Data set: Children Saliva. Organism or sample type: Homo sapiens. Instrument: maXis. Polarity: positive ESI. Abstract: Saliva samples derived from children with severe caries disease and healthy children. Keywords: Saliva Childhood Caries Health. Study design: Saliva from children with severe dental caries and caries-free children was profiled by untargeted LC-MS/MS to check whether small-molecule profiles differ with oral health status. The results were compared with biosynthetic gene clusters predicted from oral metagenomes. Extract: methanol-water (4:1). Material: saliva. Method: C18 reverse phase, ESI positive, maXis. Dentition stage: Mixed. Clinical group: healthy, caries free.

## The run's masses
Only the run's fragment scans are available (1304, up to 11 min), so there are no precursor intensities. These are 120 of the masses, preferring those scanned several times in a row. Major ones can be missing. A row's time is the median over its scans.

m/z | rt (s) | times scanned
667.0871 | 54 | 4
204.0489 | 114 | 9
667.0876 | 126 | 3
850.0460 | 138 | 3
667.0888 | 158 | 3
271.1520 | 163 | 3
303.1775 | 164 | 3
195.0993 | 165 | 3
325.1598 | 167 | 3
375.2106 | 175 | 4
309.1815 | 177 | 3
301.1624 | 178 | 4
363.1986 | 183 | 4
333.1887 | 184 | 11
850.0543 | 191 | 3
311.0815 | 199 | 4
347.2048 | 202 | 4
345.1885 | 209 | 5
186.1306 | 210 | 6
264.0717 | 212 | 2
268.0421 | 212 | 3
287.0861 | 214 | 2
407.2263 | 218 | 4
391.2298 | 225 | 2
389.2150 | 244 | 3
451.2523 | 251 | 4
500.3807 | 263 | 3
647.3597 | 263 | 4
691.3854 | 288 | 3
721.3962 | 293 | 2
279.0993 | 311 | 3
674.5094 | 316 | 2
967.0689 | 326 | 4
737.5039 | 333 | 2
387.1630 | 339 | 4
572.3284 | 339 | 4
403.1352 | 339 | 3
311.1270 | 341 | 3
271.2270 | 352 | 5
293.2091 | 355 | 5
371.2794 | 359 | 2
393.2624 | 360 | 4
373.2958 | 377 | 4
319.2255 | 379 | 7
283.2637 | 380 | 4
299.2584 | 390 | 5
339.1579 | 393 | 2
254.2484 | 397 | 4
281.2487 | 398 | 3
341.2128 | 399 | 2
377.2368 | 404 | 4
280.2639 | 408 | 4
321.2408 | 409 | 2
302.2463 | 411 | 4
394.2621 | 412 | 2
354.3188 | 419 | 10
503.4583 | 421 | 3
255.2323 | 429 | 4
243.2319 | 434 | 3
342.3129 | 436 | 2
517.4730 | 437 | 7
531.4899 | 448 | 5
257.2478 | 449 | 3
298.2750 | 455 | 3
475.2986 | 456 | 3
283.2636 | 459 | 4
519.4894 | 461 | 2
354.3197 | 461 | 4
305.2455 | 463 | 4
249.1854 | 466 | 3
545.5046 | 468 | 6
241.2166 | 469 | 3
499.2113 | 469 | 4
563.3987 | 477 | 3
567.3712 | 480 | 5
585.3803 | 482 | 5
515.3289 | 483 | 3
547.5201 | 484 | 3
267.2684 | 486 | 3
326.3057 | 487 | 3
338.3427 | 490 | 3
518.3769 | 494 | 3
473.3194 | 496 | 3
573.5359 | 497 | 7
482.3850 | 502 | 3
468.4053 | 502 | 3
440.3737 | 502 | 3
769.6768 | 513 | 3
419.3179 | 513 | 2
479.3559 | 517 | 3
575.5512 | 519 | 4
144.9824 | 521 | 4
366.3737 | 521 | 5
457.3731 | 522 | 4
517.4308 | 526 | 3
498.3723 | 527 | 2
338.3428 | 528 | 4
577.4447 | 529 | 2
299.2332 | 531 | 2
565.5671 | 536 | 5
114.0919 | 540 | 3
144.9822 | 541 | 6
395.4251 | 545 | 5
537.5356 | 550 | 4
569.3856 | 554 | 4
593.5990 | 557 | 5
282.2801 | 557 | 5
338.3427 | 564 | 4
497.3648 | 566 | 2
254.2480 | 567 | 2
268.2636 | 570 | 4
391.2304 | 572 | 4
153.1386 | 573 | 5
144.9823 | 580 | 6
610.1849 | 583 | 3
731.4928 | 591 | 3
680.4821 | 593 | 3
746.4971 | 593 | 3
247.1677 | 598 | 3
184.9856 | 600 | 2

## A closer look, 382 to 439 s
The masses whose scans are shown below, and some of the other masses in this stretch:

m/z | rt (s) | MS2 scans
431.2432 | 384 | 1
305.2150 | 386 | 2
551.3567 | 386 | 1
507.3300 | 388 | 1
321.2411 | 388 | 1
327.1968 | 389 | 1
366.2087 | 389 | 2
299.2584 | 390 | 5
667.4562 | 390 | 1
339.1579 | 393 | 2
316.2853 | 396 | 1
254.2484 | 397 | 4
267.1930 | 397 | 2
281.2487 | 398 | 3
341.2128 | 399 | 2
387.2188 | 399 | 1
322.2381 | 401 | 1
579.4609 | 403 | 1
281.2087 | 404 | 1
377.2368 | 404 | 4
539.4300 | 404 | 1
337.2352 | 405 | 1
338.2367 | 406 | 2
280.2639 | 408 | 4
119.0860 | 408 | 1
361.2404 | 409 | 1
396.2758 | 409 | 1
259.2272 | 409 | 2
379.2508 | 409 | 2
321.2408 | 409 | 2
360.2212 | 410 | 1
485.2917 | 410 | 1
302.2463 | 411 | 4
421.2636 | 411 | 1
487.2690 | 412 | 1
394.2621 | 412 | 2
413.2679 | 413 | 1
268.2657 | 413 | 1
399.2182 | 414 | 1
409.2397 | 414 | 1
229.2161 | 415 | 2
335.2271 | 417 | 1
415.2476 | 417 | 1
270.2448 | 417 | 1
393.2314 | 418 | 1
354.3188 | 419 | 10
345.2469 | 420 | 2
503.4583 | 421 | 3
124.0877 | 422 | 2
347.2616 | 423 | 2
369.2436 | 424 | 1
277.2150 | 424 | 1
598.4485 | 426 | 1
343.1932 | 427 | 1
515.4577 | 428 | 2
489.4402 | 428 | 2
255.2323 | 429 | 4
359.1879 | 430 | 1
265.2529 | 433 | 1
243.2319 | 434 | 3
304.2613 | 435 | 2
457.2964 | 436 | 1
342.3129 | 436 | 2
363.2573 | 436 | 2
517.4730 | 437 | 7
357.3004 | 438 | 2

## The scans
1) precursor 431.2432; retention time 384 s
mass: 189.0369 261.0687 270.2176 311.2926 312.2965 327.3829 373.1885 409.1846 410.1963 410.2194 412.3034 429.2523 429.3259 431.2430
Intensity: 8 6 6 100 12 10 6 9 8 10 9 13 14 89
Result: Tentative composition C20H40NaO6S+. This ion alone may not settle the call.

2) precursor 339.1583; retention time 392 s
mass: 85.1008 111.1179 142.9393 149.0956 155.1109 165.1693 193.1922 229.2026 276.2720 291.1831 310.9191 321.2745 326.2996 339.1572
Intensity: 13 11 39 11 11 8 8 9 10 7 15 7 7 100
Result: Small ions: 111.1179 C8H15+, 85.1008 C6H13+.

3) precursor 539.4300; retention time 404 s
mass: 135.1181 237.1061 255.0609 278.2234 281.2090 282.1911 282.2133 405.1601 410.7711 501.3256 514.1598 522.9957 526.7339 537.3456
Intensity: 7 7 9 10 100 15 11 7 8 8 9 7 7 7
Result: Tentative composition C30H60NaO6+. This ion alone may not settle the call. Confidence 0.64.

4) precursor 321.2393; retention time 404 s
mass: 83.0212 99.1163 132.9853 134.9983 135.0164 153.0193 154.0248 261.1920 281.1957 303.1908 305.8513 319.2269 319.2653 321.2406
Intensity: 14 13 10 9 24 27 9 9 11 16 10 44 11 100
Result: Tentative composition C18H34NaO3+. This ion alone may not settle the call.

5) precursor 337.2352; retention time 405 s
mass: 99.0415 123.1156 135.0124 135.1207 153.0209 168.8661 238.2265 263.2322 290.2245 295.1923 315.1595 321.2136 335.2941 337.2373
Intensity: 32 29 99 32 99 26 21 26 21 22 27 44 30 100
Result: Tentative composition C18H34NaO4+. A better scan would help confirm this. Much of the strong signal is not assigned to this ion.

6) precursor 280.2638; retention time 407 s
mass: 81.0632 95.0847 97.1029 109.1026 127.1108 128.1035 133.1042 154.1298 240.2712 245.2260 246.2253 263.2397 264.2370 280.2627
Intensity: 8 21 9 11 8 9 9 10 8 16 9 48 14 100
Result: Tentative composition C18H34NO+.

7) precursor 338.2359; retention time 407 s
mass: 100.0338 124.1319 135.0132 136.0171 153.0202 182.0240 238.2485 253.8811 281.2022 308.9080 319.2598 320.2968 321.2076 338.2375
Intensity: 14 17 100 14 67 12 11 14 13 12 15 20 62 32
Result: Tentative composition C16H36NO4S+. A better scan would help confirm this.

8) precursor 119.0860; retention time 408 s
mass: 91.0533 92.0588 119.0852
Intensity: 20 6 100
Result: Tentative composition C9H11+. Confidence 0.82.
Annotated peaks:
  m/z 91.0533 C7H7+
  m/z 119.0852 precursor

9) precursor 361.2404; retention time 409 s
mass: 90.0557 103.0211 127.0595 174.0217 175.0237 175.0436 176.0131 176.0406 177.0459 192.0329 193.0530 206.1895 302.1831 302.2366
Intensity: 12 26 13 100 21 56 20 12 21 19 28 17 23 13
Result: Tentative composition C22H33O4+. A better scan would help confirm this. Much of the strong signal is not assigned to this ion.

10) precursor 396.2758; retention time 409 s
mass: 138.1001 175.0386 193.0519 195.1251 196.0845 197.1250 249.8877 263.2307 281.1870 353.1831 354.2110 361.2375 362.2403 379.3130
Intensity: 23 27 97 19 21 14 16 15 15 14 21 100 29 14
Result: Tentative composition C22H38NO5+.

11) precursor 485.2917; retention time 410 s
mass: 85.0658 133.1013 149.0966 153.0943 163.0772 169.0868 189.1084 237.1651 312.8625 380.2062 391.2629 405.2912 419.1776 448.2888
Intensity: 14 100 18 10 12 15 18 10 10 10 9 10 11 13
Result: [M+H]+ of C29H40O6, probably CCCc1ccc(C2OC(C(O)CO)C3OC(c4ccc(CCC)cc4)OC(CCC)C3O2)cc1. Confidence 0.85.
Possible structures for C29H40O6 [M+H]+ (probability):
  CCCc1ccc(C2OC(C(O)CO)C3OC(c4ccc(CCC)cc4)OC(CCC)C3O2)cc1 (0.85)
  other (0.15)
Annotated peaks:
  m/z 85.0658 C5H9O+
  m/z 133.1013 C10H13+
  m/z 149.0966 C10H13O+
  m/z 169.0868 C9H13O3+
  m/z 237.1651 C18H21+
  m/z 391.2629 C27H35O2+

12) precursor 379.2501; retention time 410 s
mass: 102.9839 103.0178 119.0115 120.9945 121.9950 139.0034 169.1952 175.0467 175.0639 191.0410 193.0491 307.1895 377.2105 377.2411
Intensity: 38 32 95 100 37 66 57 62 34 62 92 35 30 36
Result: Tentative composition C22H35O5+. This ion alone may not settle the call. Much of the strong signal is not assigned to this ion.

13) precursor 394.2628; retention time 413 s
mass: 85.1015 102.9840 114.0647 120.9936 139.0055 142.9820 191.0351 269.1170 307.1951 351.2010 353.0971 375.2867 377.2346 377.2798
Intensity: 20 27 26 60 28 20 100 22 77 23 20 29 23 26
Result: Tentative composition C19H40NO5S+. This ion alone may not settle the call.

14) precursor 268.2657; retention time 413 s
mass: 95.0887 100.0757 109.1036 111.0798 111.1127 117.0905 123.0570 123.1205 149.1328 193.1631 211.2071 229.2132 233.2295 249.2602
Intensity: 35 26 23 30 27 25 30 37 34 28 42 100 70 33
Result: Unknown.

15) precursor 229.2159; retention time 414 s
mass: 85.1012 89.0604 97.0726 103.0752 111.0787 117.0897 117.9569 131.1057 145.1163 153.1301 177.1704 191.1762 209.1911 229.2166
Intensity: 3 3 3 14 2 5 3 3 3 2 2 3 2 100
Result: C14H29O2+; most likely C14H28O2 as [M+H]+. No structure assigned.

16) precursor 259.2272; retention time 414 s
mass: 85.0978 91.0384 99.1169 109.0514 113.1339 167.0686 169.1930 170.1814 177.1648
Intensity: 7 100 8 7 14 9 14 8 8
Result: C15H31O3+; most likely C15H30O3 as [M+H]+. No structure assigned. A better scan would help confirm this. Confidence 0.89.
Possible structures for C15H30O3 [M+H]+ (probability):
  dodecyl 2-hydroxypropanoate, CCCCCCCCCCCCOC(=O)C(C)O (0.41)
  dodecyl 3-hydroxypropanoate, CCCCCCCCCCCCOC(=O)CCO (0.04)
  2R-hydroxy-pentadecanoic acid, CCCCCCCCCCCCCC(O)C(=O)O (0.03)
  other (0.52)
Annotated peaks:
  m/z 91.0384 C3H7O3+
  m/z 99.1169 C7H15+
  m/z 177.1648 C13H21+

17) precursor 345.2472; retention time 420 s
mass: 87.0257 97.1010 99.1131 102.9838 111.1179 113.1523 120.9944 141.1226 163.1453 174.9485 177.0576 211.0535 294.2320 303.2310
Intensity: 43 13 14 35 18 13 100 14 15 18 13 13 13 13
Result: Ranked ion formulas (unconfirmed): C19H37O3S+ 0.14. Small ions: 111.1179 C8H15+, 97.1010 C7H13+.

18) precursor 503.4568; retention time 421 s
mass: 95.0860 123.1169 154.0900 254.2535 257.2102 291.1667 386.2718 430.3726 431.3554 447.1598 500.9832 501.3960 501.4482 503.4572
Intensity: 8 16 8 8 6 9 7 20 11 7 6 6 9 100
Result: Small ions: 123.1169 C9H15+, 95.0860 C7H11+.

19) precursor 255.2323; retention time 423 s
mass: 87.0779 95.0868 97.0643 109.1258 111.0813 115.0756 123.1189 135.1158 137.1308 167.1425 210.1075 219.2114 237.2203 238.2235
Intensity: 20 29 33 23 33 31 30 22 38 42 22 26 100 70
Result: Ion formula C16H31O2+; adduct and structure open.

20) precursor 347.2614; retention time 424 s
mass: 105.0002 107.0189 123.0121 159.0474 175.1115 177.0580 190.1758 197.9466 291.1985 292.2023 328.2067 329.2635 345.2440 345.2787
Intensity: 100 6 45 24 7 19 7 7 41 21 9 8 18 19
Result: Tentative composition C19H39O3S+. Confidence 0.54.
Possible structures for C19H38O3S [M+H]+ (probability):
  dodecyl 3-(2-hydroxybutylsulfanyl)propanoate, CCCCCCCCCCCCOC(=O)CCSCC(O)CC (0.10)
  other (0.90)
Annotated peaks:
  m/z 105.0002 C3H5O2S+
  m/z 123.0121 C3H7O3S+
  m/z 159.0474 C7H11O2S+
  m/z 177.0580 C7H13O3S+
  m/z 291.1985 C15H31O3S+

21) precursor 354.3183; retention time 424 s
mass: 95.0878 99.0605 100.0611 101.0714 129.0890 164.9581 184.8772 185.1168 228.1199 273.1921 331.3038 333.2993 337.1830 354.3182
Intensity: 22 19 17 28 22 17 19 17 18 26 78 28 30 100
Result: Small ions: 101.0714 C4H9N2O+.

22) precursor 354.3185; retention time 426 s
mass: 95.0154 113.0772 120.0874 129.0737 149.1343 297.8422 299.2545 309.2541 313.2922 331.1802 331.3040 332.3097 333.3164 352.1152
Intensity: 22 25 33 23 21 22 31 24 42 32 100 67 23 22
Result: No annotation.

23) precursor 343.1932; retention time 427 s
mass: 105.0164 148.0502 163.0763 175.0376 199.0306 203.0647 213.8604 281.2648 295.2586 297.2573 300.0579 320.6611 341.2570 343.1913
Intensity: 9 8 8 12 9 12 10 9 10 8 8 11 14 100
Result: Tentative composition C16H32NaO4S+. This ion alone may not settle the call.

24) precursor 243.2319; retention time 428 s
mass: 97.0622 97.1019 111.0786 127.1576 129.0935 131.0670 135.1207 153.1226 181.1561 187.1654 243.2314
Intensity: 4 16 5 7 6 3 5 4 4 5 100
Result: Tentative composition C15H31O2+.

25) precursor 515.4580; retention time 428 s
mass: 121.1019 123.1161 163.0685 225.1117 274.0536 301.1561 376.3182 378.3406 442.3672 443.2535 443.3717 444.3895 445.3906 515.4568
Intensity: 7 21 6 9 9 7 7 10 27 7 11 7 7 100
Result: Small ions: 123.1161 C9H15+, 121.1019 C9H13+.

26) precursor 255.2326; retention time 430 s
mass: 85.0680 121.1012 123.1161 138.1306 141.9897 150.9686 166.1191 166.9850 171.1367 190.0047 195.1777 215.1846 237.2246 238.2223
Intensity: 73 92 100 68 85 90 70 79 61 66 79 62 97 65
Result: Tentatively the lipid FA 16:1 (C16H30O2, [M+H]+). Much of the strong signal is not assigned to this ion.

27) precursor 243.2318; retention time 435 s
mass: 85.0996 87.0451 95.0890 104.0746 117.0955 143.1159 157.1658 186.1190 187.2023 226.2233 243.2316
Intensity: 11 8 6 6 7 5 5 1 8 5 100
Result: Tentative composition C15H31O2+.

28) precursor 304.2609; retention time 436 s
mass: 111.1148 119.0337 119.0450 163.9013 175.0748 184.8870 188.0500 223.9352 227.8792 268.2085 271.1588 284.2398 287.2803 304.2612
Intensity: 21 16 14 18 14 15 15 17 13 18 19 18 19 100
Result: Ion formula C18H35NNaO+; adduct and structure open. This ion alone may not settle the call. Much of the strong signal is not assigned to this ion.

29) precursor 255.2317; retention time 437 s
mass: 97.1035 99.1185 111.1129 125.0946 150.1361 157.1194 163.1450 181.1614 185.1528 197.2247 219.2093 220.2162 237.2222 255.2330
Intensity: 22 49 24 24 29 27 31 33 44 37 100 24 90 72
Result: C16H31O2+; most likely C16H30O2 as [M+H]+. No structure assigned. Much of the strong signal is not assigned to this ion.

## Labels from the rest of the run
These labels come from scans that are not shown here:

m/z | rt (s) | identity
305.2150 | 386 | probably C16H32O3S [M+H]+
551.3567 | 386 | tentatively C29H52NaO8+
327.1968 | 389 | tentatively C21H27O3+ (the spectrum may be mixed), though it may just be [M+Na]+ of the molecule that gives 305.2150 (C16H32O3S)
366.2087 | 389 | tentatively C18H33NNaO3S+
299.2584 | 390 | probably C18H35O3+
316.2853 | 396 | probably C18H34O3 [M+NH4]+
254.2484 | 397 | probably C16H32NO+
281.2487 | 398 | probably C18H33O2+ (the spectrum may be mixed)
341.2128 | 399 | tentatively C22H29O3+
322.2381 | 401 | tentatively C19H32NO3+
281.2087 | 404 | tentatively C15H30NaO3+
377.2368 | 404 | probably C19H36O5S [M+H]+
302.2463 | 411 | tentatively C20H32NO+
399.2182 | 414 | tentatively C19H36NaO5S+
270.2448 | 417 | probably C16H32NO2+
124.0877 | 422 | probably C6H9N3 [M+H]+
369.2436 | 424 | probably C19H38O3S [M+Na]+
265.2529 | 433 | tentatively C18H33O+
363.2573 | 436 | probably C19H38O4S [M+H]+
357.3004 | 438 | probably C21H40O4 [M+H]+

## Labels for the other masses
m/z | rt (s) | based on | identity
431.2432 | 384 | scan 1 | tentatively C20H40NaO6S+
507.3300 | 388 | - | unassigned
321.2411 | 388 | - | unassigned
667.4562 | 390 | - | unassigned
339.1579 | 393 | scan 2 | unassigned
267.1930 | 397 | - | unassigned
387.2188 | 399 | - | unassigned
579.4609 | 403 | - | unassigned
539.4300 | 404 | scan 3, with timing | probably [2M+Na]+ of the molecule that gives 259.2272 (C15H30O3)
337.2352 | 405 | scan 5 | tentatively C18H34NaO4+ (the spectrum may be mixed)
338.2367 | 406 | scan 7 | tentatively C16H36NO4S+
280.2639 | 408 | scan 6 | tentatively C18H34NO+
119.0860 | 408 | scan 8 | tentatively C9H11+
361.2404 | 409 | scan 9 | tentatively C22H33O4+ (the spectrum may be mixed)
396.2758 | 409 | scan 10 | tentatively C22H38NO5+
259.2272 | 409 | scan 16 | probably C15H30O3 [M+H]+
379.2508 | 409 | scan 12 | tentatively C22H35O5+ (the spectrum may be mixed)
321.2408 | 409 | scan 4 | tentatively C18H34NaO3+
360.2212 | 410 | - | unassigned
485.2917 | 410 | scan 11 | likely CCCc1ccc(C2OC(C(O)CO)C3OC(c4ccc(CCC)cc4)OC(CCC)C3O2)cc1, C29H40O6 [M+H]+
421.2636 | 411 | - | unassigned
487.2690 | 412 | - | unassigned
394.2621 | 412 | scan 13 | tentatively C19H40NO5S+
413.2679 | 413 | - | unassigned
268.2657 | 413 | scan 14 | unassigned
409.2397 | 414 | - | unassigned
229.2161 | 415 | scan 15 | probably C14H28O2 [M+H]+
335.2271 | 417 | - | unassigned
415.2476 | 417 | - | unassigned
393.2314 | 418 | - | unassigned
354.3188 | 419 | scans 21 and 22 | unassigned
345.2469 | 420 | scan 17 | unassigned
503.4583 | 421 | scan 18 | unassigned
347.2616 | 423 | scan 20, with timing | probably [M+H]+ of the molecule that gives 369.2436 (C19H38O3S)
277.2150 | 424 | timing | probably [M+Na]+ of the molecule that gives 255.2323 (tentatively FA 16:1)
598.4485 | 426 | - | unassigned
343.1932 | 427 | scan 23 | tentatively C16H32NaO4S+
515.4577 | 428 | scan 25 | unassigned
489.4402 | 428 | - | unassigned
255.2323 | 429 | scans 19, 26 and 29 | tentatively FA 16:1, C16H30O2 [M+H]+ (the spectrum may be mixed)
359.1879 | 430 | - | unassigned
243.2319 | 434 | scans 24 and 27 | tentatively C15H31O2+
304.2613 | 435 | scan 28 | probably C18H35NNaO+ (the spectrum may be mixed)
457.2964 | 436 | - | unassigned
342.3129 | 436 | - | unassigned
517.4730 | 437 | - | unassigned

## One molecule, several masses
- At 409 s, 2 masses probably come from one molecule, C15H30O3: 259.2272 [M+H]+ and 539.4300 [2M+Na]+.
- At 424 s, 2 masses probably come from one molecule, C19H38O3S: 369.2436 [M+Na]+ and 347.2616 [M+H]+.
- At 429 s, 2 masses probably come from one molecule, tentatively FA 16:1 (C16H30O2): 255.2323 [M+H]+ and 277.2150 [M+Na]+.